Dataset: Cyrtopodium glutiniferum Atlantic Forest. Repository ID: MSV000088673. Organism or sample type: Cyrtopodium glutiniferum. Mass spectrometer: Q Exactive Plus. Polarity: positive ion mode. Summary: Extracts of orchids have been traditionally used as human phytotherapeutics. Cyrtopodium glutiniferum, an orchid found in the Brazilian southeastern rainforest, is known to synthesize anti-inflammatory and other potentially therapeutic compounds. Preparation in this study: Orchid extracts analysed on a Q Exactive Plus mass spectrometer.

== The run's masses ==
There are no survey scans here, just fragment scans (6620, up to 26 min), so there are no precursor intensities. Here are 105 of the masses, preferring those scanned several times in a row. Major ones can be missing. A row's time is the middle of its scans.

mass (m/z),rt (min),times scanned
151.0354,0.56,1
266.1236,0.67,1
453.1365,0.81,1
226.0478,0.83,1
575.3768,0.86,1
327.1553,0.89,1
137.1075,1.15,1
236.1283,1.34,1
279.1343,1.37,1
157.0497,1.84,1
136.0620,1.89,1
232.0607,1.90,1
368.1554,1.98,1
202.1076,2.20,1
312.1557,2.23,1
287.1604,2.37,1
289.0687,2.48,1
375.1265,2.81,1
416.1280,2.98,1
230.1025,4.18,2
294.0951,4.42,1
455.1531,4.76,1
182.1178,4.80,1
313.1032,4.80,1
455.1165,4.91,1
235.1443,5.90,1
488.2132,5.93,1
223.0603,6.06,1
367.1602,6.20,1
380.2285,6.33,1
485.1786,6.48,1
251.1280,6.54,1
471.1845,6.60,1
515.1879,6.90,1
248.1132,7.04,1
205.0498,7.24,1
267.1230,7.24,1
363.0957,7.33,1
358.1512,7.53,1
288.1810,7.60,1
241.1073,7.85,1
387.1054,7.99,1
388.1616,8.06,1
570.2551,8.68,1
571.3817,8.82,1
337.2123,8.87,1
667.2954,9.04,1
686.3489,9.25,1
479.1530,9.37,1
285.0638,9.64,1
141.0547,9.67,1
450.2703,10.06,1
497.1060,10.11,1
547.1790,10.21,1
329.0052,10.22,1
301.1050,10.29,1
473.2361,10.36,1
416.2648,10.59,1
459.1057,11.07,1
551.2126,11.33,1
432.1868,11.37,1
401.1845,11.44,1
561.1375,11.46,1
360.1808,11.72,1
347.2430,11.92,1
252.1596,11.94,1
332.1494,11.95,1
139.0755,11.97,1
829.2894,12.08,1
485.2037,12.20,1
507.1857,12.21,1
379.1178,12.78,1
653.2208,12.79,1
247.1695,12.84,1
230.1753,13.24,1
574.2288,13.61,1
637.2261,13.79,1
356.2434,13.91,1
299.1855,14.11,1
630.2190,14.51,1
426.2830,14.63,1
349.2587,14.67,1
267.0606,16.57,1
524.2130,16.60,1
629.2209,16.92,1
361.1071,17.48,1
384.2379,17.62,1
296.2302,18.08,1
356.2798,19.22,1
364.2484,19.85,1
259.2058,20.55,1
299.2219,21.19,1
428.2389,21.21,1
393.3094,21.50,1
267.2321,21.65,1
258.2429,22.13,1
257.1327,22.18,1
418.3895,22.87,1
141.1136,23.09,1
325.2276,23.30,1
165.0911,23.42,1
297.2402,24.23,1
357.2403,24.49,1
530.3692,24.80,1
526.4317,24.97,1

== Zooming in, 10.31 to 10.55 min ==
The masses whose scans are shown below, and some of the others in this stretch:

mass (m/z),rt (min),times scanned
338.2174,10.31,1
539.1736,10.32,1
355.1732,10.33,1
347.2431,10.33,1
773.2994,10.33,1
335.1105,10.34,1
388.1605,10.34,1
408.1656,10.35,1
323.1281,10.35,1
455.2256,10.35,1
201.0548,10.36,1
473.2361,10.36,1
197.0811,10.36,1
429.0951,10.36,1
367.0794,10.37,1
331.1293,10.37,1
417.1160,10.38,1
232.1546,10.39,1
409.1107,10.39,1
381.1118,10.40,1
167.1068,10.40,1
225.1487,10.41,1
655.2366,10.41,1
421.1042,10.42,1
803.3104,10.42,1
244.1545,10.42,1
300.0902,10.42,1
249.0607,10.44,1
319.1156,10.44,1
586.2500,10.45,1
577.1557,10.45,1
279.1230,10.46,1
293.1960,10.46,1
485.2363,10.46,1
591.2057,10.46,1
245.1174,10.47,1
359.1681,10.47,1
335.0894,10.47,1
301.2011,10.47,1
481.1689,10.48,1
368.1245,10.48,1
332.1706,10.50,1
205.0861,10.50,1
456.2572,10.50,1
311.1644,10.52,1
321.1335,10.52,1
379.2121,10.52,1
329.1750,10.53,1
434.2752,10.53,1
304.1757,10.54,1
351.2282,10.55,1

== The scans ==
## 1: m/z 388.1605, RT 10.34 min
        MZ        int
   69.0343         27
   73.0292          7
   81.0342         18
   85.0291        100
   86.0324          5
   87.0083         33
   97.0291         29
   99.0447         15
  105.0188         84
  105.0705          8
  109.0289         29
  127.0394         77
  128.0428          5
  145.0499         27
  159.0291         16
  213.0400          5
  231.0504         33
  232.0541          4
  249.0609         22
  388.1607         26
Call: Ion C17H26NO9+, likely [M+NH4]+ of C17H22O9; structure open. (p = 0.99).
Peak formulas, by exact mass:
388.1607: precursor
249.0609: C9H13O8+
231.0504: C9H11O7+
213.0400: C9H9O6+
159.0291: C6H7O5+
145.0499: C6H9O4+
127.0394: C6H7O3+
109.0289: C6H5O2+
105.0705: C8H9+
105.0188: C3H5O4+
99.0447: C5H7O2+
97.0291: C5H5O2+
87.0083: C3H3O3+
85.0291: C4H5O2+
81.0342: C5H5O+
73.0292: C3H5O2+
69.0343: C4H5O+
Possible structures for C17H22O9 [M+NH4]+ (probability):
O=C(O)CC(=O)OCC1OC(OCCc2ccccc2)C(O)C(O)C1O (in silico) (15%)
not listed (85%)

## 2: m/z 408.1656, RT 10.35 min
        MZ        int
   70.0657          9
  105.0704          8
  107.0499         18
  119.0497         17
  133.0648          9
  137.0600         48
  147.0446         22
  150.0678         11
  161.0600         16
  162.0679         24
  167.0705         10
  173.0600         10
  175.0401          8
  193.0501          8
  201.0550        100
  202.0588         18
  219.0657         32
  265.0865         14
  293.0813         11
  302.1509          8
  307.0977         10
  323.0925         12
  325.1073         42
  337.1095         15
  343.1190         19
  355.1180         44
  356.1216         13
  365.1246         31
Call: Ion C20H26NO8+, likely [M+NH4]+ of C20H22O8; structure open. (p = 0.99).
Peak formulas, by exact mass:
365.1246: C18H21O8+ (C2H5N lost)
343.1190: C19H19O6+
323.0925: C19H15O5+
307.0977: C19H15O4+
293.0813: C18H13O4+
265.0865: C17H13O3+
219.0657: C12H11O4+
201.0550: C12H9O3+
193.0501: C10H9O4+
175.0401: C10H7O3+
173.0600: C11H9O2+
167.0705: C9H11O3+
162.0679: C10H10O2+•
161.0600: C10H9O2+
150.0678: C9H10O2+•
147.0446: C9H7O2+
137.0600: C8H9O2+
133.0648: C9H9O+
119.0497: C8H7O+
107.0499: C7H7O+
105.0704: C8H9+

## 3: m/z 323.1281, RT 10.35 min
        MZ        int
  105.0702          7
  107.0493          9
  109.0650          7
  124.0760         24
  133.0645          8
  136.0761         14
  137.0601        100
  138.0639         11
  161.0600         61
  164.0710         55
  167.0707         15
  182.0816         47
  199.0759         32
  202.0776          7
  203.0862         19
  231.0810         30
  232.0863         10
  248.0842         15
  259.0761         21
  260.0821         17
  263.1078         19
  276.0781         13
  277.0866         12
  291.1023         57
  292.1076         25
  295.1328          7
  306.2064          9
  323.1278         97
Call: Composition C20H19O4+; not identified further. (p = 1.00).
Peak formulas, by exact mass:
323.1278: precursor
291.1023: C19H15O3+ (CH4O lost)
277.0866: C18H13O3+ (C2H6O lost)
263.1078: C18H15O2+ (C2H4O2 lost)
259.0761: C18H11O2+
248.0842: C17H12O2+•
231.0810: C17H11O+ (C3H8O3 lost)
203.0862: C16H11+
199.0759: C13H11O2+
167.0707: C9H11O3+
161.0600: C10H9O2+
137.0601: C8H9O2+
133.0645: C9H9O+
109.0650: C7H9O+
107.0493: C7H7O+
105.0702: C8H9+

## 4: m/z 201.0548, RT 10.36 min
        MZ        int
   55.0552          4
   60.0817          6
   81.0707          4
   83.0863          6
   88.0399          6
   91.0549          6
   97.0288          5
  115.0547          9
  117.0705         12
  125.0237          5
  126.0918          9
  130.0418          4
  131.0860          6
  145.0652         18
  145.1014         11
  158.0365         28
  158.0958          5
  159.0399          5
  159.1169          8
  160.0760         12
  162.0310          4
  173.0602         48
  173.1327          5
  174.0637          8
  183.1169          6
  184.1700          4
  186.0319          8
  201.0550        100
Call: Composition C12H9O3+; not identified further. (p = 1.00).
Peak formulas, by exact mass:
201.0550: precursor
186.0319: C11H6O3+•
173.0602: C11H9O2+ (CO lost)
158.0365: C10H6O2+•
145.0652: C10H9O+ (C2O2 lost)
125.0237: C6H5O3+ (C6H4 lost)
117.0705: C9H9+ (C3O3 lost)
115.0547: C9H7+ (C3H2O3 lost)
97.0288: C5H5O2+

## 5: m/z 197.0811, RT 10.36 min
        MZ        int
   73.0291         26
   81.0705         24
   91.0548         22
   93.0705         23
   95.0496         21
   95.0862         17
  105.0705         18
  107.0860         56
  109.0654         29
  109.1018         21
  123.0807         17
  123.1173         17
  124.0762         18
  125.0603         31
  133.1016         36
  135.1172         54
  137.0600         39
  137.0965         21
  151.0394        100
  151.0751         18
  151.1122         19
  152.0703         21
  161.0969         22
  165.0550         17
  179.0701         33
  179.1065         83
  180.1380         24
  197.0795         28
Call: Composition C10H13O4+; not identified further. (p = 1.00).
Peak formulas, by exact mass:
197.0795: precursor
179.0701: C10H11O3+ (H2O lost)
165.0550: C9H9O3+ (CH4O lost)
151.0751: C9H11O2+ (CH2O2 lost)
151.0394: C8H7O3+ (C2H6O lost)
137.0600: C8H9O2+ (C2H4O2 lost)
125.0603: C7H9O2+ (C3H4O2 lost)
123.0807: C8H11O+ (C2H2O3 lost)
109.1018: C8H13+ (C2O4 lost)
109.0654: C7H9O+ (C3H4O3 lost)
107.0860: C8H11+ (C2H2O4 lost)
105.0705: C8H9+ (C2H4O4 lost)
95.0862: C7H11+
95.0496: C6H7O+
93.0705: C7H9+
91.0548: C7H7+
81.0705: C6H9+
73.0291: C3H5O2+
Possible structures for C10H12O4 [M+H]+ (probability):
Cantharidin, CC12C(=O)OC(=O)C1(C)C1CCC2O1 (25%)
not listed (75%)

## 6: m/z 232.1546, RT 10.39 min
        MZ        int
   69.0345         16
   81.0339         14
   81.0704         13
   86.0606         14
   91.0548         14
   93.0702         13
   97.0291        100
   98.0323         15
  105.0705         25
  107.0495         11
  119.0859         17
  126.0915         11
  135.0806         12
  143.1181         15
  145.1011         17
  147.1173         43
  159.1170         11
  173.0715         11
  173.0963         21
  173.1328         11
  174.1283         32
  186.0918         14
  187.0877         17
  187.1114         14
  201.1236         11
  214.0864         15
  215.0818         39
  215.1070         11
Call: Ion C11H22NO4+, likely [M+NH4]+ of C11H18O4; structure open.

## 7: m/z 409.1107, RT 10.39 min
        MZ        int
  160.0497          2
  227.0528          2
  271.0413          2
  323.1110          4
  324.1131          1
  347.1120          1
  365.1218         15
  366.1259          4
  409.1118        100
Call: Ion C17H22NaO10+, likely [M+Na]+ of C17H22O10; structure open. (p = 0.97).
Peak formulas, by exact mass:
409.1118: precursor
365.1218: C16H22NaO8+ (CO2 lost)
347.1120: C16H20NaO7+ (CH2O3 lost)
323.1110: C14H20NaO7+ (C3H2O3 lost)
227.0528: C8H12NaO6+
160.0497: C8H9NaO2+•
Possible structures for C17H22O10 [M+Na]+ (probability):
COc1cc(C)ccc1OC1OC(COC(=O)CC(=O)O)C(O)C(O)C1O (in silico) (8%)
O=C(O)CC(=O)OCC1OC(OCCc2ccc(O)cc2)C(O)C(O)C1O (4%)
not listed (88%)

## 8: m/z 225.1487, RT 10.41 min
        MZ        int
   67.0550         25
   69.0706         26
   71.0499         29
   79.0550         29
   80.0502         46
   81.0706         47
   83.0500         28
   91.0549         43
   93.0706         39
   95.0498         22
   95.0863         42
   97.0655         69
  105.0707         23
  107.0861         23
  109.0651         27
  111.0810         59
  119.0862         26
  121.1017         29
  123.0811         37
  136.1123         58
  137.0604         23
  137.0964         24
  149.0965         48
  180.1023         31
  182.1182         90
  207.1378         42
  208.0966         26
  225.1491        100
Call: Composition C13H21O3+; not identified further. (p = 1.00).
Peak formulas, by exact mass:
225.1491: precursor
149.0965: C10H13O+ (C3H8O2 lost)
137.0964: C9H13O+ (C4H8O2 lost)
137.0604: C8H9O2+ (C5H12O lost)
123.0811: C8H11O+
121.1017: C9H13+
119.0862: C9H11+
111.0810: C7H11O+
109.0651: C7H9O+
107.0861: C8H11+
105.0707: C8H9+
97.0655: C6H9O+
95.0863: C7H11+
95.0498: C6H7O+
93.0706: C7H9+
91.0549: C7H7+
83.0500: C5H7O+
81.0706: C6H9+
79.0550: C6H7+
71.0499: C4H7O+
69.0706: C5H9+
67.0550: C5H7+

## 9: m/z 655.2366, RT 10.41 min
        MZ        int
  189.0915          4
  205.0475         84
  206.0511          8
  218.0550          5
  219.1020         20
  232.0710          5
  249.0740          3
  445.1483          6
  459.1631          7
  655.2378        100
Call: Ion C32H40NaO13+, likely [M+Na]+ of C32H40O13; structure open. (p = 0.99).
Peak formulas, by exact mass:
655.2378: precursor
459.1631: C22H28NaO9+
445.1483: C21H26NaO9+
249.0740: C11H14NaO5+
219.1020: C13H15O3+
205.0475: C9H10NaO4+
189.0915: C12H13O2+

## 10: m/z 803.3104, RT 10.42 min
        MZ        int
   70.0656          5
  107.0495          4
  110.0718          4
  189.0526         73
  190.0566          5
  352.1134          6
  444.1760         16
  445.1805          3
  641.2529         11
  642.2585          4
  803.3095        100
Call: Fragments with one fitting formula: 110.0718 C5H8N3+, 107.0495 C7H7O+, 70.0656 C4H8N+.

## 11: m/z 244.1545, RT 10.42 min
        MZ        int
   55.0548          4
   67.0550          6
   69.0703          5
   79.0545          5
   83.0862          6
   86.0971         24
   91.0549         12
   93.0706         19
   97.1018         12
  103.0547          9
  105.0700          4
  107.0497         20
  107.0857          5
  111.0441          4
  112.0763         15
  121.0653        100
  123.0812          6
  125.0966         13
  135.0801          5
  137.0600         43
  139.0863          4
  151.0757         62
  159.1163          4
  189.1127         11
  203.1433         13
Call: Composition C12H22NO4+; not identified further. (p = 0.99).
Peak formulas, by exact mass:
189.1127: C9H17O4+ (C3H5N lost)
151.0757: C9H11O2+
135.0801: C9H11O+
125.0966: C8H13O+
123.0812: C8H11O+
121.0653: C8H9O+
111.0441: C6H7O2+
107.0857: C8H11+
107.0497: C7H7O+
105.0700: C8H9+
103.0547: C8H7+
97.1018: C7H13+
93.0706: C7H9+
91.0549: C7H7+
83.0862: C6H11+
79.0545: C6H7+
69.0703: C5H9+
67.0550: C5H7+
55.0548: C4H7+

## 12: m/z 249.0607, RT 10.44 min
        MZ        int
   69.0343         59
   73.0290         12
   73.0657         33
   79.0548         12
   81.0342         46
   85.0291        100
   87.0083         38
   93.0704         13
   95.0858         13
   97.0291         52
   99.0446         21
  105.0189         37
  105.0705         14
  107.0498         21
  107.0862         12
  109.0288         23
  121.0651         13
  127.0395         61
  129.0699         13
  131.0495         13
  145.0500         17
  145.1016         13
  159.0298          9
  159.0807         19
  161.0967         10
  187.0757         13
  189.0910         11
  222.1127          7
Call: Composition C9H13O8+; not identified further. (p = 1.00).
Peak formulas, by exact mass:
159.0298: C6H7O5+ (C3H6O3 lost)
145.0500: C6H9O4+
127.0395: C6H7O3+
109.0288: C6H5O2+
107.0498: C7H7O+
105.0189: C3H5O4+
99.0446: C5H7O2+
97.0291: C5H5O2+
93.0704: C7H9+
87.0083: C3H3O3+
85.0291: C4H5O2+
81.0342: C5H5O+
79.0548: C6H7+
73.0657: C4H9O+
73.0290: C3H5O2+
69.0343: C4H5O+
Possible structures for C9H14O9 [M+H-H2O]+ (probability):
O=C(O)CC(=O)OCC1OC(O)C(O)C(O)C1O (31%)
O=CC(O)C(O)C(O)C(O)COC(=O)CC(=O)O (4%)
not listed (65%)

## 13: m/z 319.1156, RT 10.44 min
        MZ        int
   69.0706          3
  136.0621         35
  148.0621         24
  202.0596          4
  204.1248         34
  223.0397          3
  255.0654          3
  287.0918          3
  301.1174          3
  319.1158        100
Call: Formula candidates: C13H15N6O4+ 0.13. Fragments with one fitting formula: 148.0621 C6H6N5+, 136.0621 C5H6N5+, 69.0706 C5H9+.

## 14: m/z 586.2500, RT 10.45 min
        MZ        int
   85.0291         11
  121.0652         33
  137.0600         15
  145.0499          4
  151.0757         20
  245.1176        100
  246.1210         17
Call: Ion C27H40NO13+, likely [M+NH4]+ of C27H36O13; structure open. (p = 1.00). Likely class: Stilbenes.
Peak formulas, by exact mass:
245.1176: C15H17O3+
151.0757: C9H11O2+
145.0499: C6H9O4+
137.0600: C8H9O2+
121.0652: C8H9O+
85.0291: C4H5O2+

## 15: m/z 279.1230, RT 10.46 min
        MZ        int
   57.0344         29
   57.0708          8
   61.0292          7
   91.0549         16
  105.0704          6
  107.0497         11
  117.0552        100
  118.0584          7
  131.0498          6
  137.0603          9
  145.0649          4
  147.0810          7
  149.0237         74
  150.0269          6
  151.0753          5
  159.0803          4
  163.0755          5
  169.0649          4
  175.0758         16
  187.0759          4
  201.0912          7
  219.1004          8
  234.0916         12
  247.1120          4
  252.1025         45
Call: Composition C15H19O5+; not identified further. (p = 1.00).
Peak formulas, by exact mass:
201.0912: C13H13O2+ (C2H6O3 lost)
187.0759: C12H11O2+ (C3H8O3 lost)
175.0758: C11H11O2+
169.0649: C12H9O+
163.0755: C10H11O2+
159.0803: C11H11O+
151.0753: C9H11O2+
149.0237: C8H5O3+
147.0810: C10H11O+
145.0649: C10H9O+
137.0603: C8H9O2+
131.0498: C9H7O+
117.0552: C5H9O3+
107.0497: C7H7O+
105.0704: C8H9+
91.0549: C7H7+
61.0292: C2H5O2+
57.0708: C4H9+
57.0344: C3H5O+

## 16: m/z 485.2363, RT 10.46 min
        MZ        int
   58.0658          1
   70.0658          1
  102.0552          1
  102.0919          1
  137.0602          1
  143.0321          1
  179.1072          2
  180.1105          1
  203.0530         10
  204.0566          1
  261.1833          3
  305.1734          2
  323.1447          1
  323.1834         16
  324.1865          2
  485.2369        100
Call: Ion C22H38NaO10+, likely [M+Na]+ of C22H38O10; structure open. (p = 0.98).
Peak formulas, by exact mass:
485.2369: precursor
323.1834: C16H28NaO5+
305.1734: C16H26NaO4+
261.1833: C15H26NaO2+
203.0530: C6H12NaO6+
179.1072: C11H15O2+
143.0321: C4H8NaO4+
137.0602: C8H9O2+

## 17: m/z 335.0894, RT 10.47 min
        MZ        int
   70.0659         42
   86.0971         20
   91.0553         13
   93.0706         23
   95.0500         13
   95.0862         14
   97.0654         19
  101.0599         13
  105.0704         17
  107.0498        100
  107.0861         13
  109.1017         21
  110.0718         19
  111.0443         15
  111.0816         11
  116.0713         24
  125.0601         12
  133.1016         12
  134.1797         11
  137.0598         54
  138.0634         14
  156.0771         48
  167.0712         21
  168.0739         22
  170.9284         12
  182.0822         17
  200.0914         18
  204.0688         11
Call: Fragments with one fitting formula: 167.0712 C9H11O3+, 156.0771 C6H10N3O2+, 133.1016 C10H13+, 125.0601 C7H9O2+, 116.0713 C5H10NO2+, 111.0443 C6H7O2+, 110.0718 C5H8N3+, 109.1017 C8H13+, 107.0861 C8H11+, 107.0498 C7H7O+, 105.0704 C8H9+, 101.0599 C5H9O2+, 97.0654 C6H9O+, 95.0862 C7H11+, 95.0500 C6H7O+, 93.0706 C7H9+, 86.0971 C5H12N+, 70.0659 C4H8N+.

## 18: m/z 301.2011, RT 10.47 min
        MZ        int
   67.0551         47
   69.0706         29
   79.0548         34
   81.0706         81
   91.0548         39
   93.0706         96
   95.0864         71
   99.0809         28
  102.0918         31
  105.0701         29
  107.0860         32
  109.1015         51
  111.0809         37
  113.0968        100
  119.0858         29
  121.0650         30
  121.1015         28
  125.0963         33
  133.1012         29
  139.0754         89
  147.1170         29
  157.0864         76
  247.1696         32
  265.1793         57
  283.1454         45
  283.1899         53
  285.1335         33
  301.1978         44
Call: Neutral losses: 3 H2O to 247.1696. Fragments with one fitting formula: 157.0864 C8H13O3+, 125.0963 C8H13O+, 121.1015 C9H13+, 113.0968 C7H13O+, 111.0809 C7H11O+, 109.1015 C8H13+, 107.0860 C8H11+, 102.0918 C5H12NO+, 99.0809 C6H11O+, 95.0864 C7H11+, 93.0706 C7H9+, 91.0548 C7H7+, 81.0706 C6H9+, 79.0548 C6H7+, 69.0706 C5H9+.

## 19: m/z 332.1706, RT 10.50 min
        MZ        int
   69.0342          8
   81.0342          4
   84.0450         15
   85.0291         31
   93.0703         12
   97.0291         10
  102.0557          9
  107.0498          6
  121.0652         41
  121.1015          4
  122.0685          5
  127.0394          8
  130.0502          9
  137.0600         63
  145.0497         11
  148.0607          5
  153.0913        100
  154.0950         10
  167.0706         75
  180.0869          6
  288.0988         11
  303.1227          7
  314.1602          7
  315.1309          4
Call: Composition C15H26NO7+; not identified further. (p = 1.00).
Peak formulas, by exact mass:
314.1602: C15H24NO6+ (H2O lost)
180.0869: C6H14NO5+
167.0706: C9H11O3+
153.0913: C9H13O2+
145.0497: C6H9O4+
137.0600: C8H9O2+
127.0394: C6H7O3+
121.1015: C9H13+
121.0652: C8H9O+
107.0498: C7H7O+
97.0291: C5H5O2+
93.0703: C7H9+
85.0291: C4H5O2+
81.0342: C5H5O+
69.0342: C4H5O+

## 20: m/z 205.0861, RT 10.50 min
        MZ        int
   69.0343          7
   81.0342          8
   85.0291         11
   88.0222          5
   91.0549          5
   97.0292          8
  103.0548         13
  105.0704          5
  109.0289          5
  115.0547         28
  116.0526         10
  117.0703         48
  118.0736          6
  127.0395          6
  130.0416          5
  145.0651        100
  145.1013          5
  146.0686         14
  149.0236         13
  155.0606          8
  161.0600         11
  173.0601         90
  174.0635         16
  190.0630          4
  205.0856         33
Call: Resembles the [M+H-H2O]+ spectrum of Sinapyl alcohol (COc1cc(C=CCO)cc(OC)c1O, m/z 193.0859); the precursor differs by +C. That gives C12H13O3+. The formula is firmer than the structure.
Peak formulas, by exact mass:
205.0856: precursor
173.0601: C11H9O2+ (CH4O lost)
161.0600: C10H9O2+ (C2H4O lost)
145.0651: C10H9O+ (C2H4O2 lost)
117.0703: C9H9+ (C3H4O3 lost)
115.0547: C9H7+ (C3H6O3 lost)
105.0704: C8H9+
103.0548: C8H7+
91.0549: C7H7+

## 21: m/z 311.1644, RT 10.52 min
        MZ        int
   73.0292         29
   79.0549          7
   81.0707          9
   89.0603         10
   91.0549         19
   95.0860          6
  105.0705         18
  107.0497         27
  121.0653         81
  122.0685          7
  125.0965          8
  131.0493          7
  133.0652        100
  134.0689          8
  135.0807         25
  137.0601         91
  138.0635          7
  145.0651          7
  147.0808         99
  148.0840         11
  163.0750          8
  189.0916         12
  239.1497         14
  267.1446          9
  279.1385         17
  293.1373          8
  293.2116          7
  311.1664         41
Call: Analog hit: Secoisolariciresinol | COc1cc(CC(CO)C(CO)Cc2ccc(O)c(OC)c2)ccc1O | [M+H-2H2O]+ | delta -15.9949 | -O. Ion formula C20H23O3+. Treat the relationship as a lead only.
Peak formulas, by exact mass:
311.1664: precursor
279.1385: C19H19O2+ (CH4O lost)
189.0916: C12H13O2+
163.0750: C10H11O2+
147.0808: C10H11O+
145.0651: C10H9O+
137.0601: C8H9O2+
135.0807: C9H11O+
133.0652: C9H9O+
131.0493: C9H7O+
121.0653: C8H9O+
107.0497: C7H7O+
105.0705: C8H9+
91.0549: C7H7+
79.0549: C6H7+

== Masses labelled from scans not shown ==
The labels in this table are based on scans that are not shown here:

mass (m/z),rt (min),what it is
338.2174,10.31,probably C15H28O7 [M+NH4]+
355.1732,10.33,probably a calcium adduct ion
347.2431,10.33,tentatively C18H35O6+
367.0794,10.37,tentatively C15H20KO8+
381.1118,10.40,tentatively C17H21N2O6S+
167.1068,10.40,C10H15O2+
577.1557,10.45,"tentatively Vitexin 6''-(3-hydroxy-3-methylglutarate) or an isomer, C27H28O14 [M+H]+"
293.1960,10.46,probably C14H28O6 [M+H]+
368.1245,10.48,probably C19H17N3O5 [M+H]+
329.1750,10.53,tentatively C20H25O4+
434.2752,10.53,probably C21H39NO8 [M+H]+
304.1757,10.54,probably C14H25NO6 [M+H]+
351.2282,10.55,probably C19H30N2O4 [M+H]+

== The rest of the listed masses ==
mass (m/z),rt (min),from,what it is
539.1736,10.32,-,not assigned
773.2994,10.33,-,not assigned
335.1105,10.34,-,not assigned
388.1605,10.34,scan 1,probably C17H22O9 [M+NH4]+
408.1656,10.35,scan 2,probably C20H22O8 [M+NH4]+
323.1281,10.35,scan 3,C20H19O4+
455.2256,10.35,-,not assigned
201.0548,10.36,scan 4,C12H9O3+
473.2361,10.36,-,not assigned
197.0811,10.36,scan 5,C10H13O4+
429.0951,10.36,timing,probably [M+K]+ of the molecule that gives 408.1656 (C20H22O8)
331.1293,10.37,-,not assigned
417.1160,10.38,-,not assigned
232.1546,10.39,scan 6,probably C11H18O4 [M+NH4]+
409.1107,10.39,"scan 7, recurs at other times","probably C17H22O10 [M+Na]+ (perhaps background, or a peak's tail)"
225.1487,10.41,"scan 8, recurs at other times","C13H21O3+ (perhaps background, or a peak's tail)"
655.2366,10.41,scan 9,probably C32H40O13 [M+Na]+
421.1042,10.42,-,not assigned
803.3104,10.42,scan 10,not assigned
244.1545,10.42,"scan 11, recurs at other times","C12H22NO4+ (perhaps background, or a peak's tail)"
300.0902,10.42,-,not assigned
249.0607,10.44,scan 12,C9H13O8+
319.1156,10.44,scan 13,not assigned
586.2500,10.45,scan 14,probably C27H36O13 [M+NH4]+
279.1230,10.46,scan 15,C15H19O5+
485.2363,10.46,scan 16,probably C22H38O10 [M+Na]+
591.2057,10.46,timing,probably [M+Na]+ of the molecule that gives 586.2500 (C27H36O13)
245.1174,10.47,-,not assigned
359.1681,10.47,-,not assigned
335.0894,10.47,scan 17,not assigned
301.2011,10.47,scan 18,not assigned
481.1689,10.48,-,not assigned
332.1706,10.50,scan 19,C15H26NO7+
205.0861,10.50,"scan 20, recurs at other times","C12H13O3+ (perhaps background, or a peak's tail)"
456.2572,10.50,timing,probably [M+Na]+ of the molecule that gives 434.2752 (C21H39NO8)
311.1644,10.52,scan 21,C20H23O3+
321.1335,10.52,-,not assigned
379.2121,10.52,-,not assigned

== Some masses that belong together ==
- At 10.35 min, 2 masses probably come from one molecule, C20H22O8: 408.1656 [M+NH4]+ and 429.0951 [M+K]+.
- At 10.45 min, 2 masses probably come from one molecule, C27H36O13: 586.2500 [M+NH4]+ and 591.2057 [M+Na]+.
- At 10.53 min, 2 masses probably come from one molecule, C21H39NO8: 434.2752 [M+H]+ and 456.2572 [M+Na]+.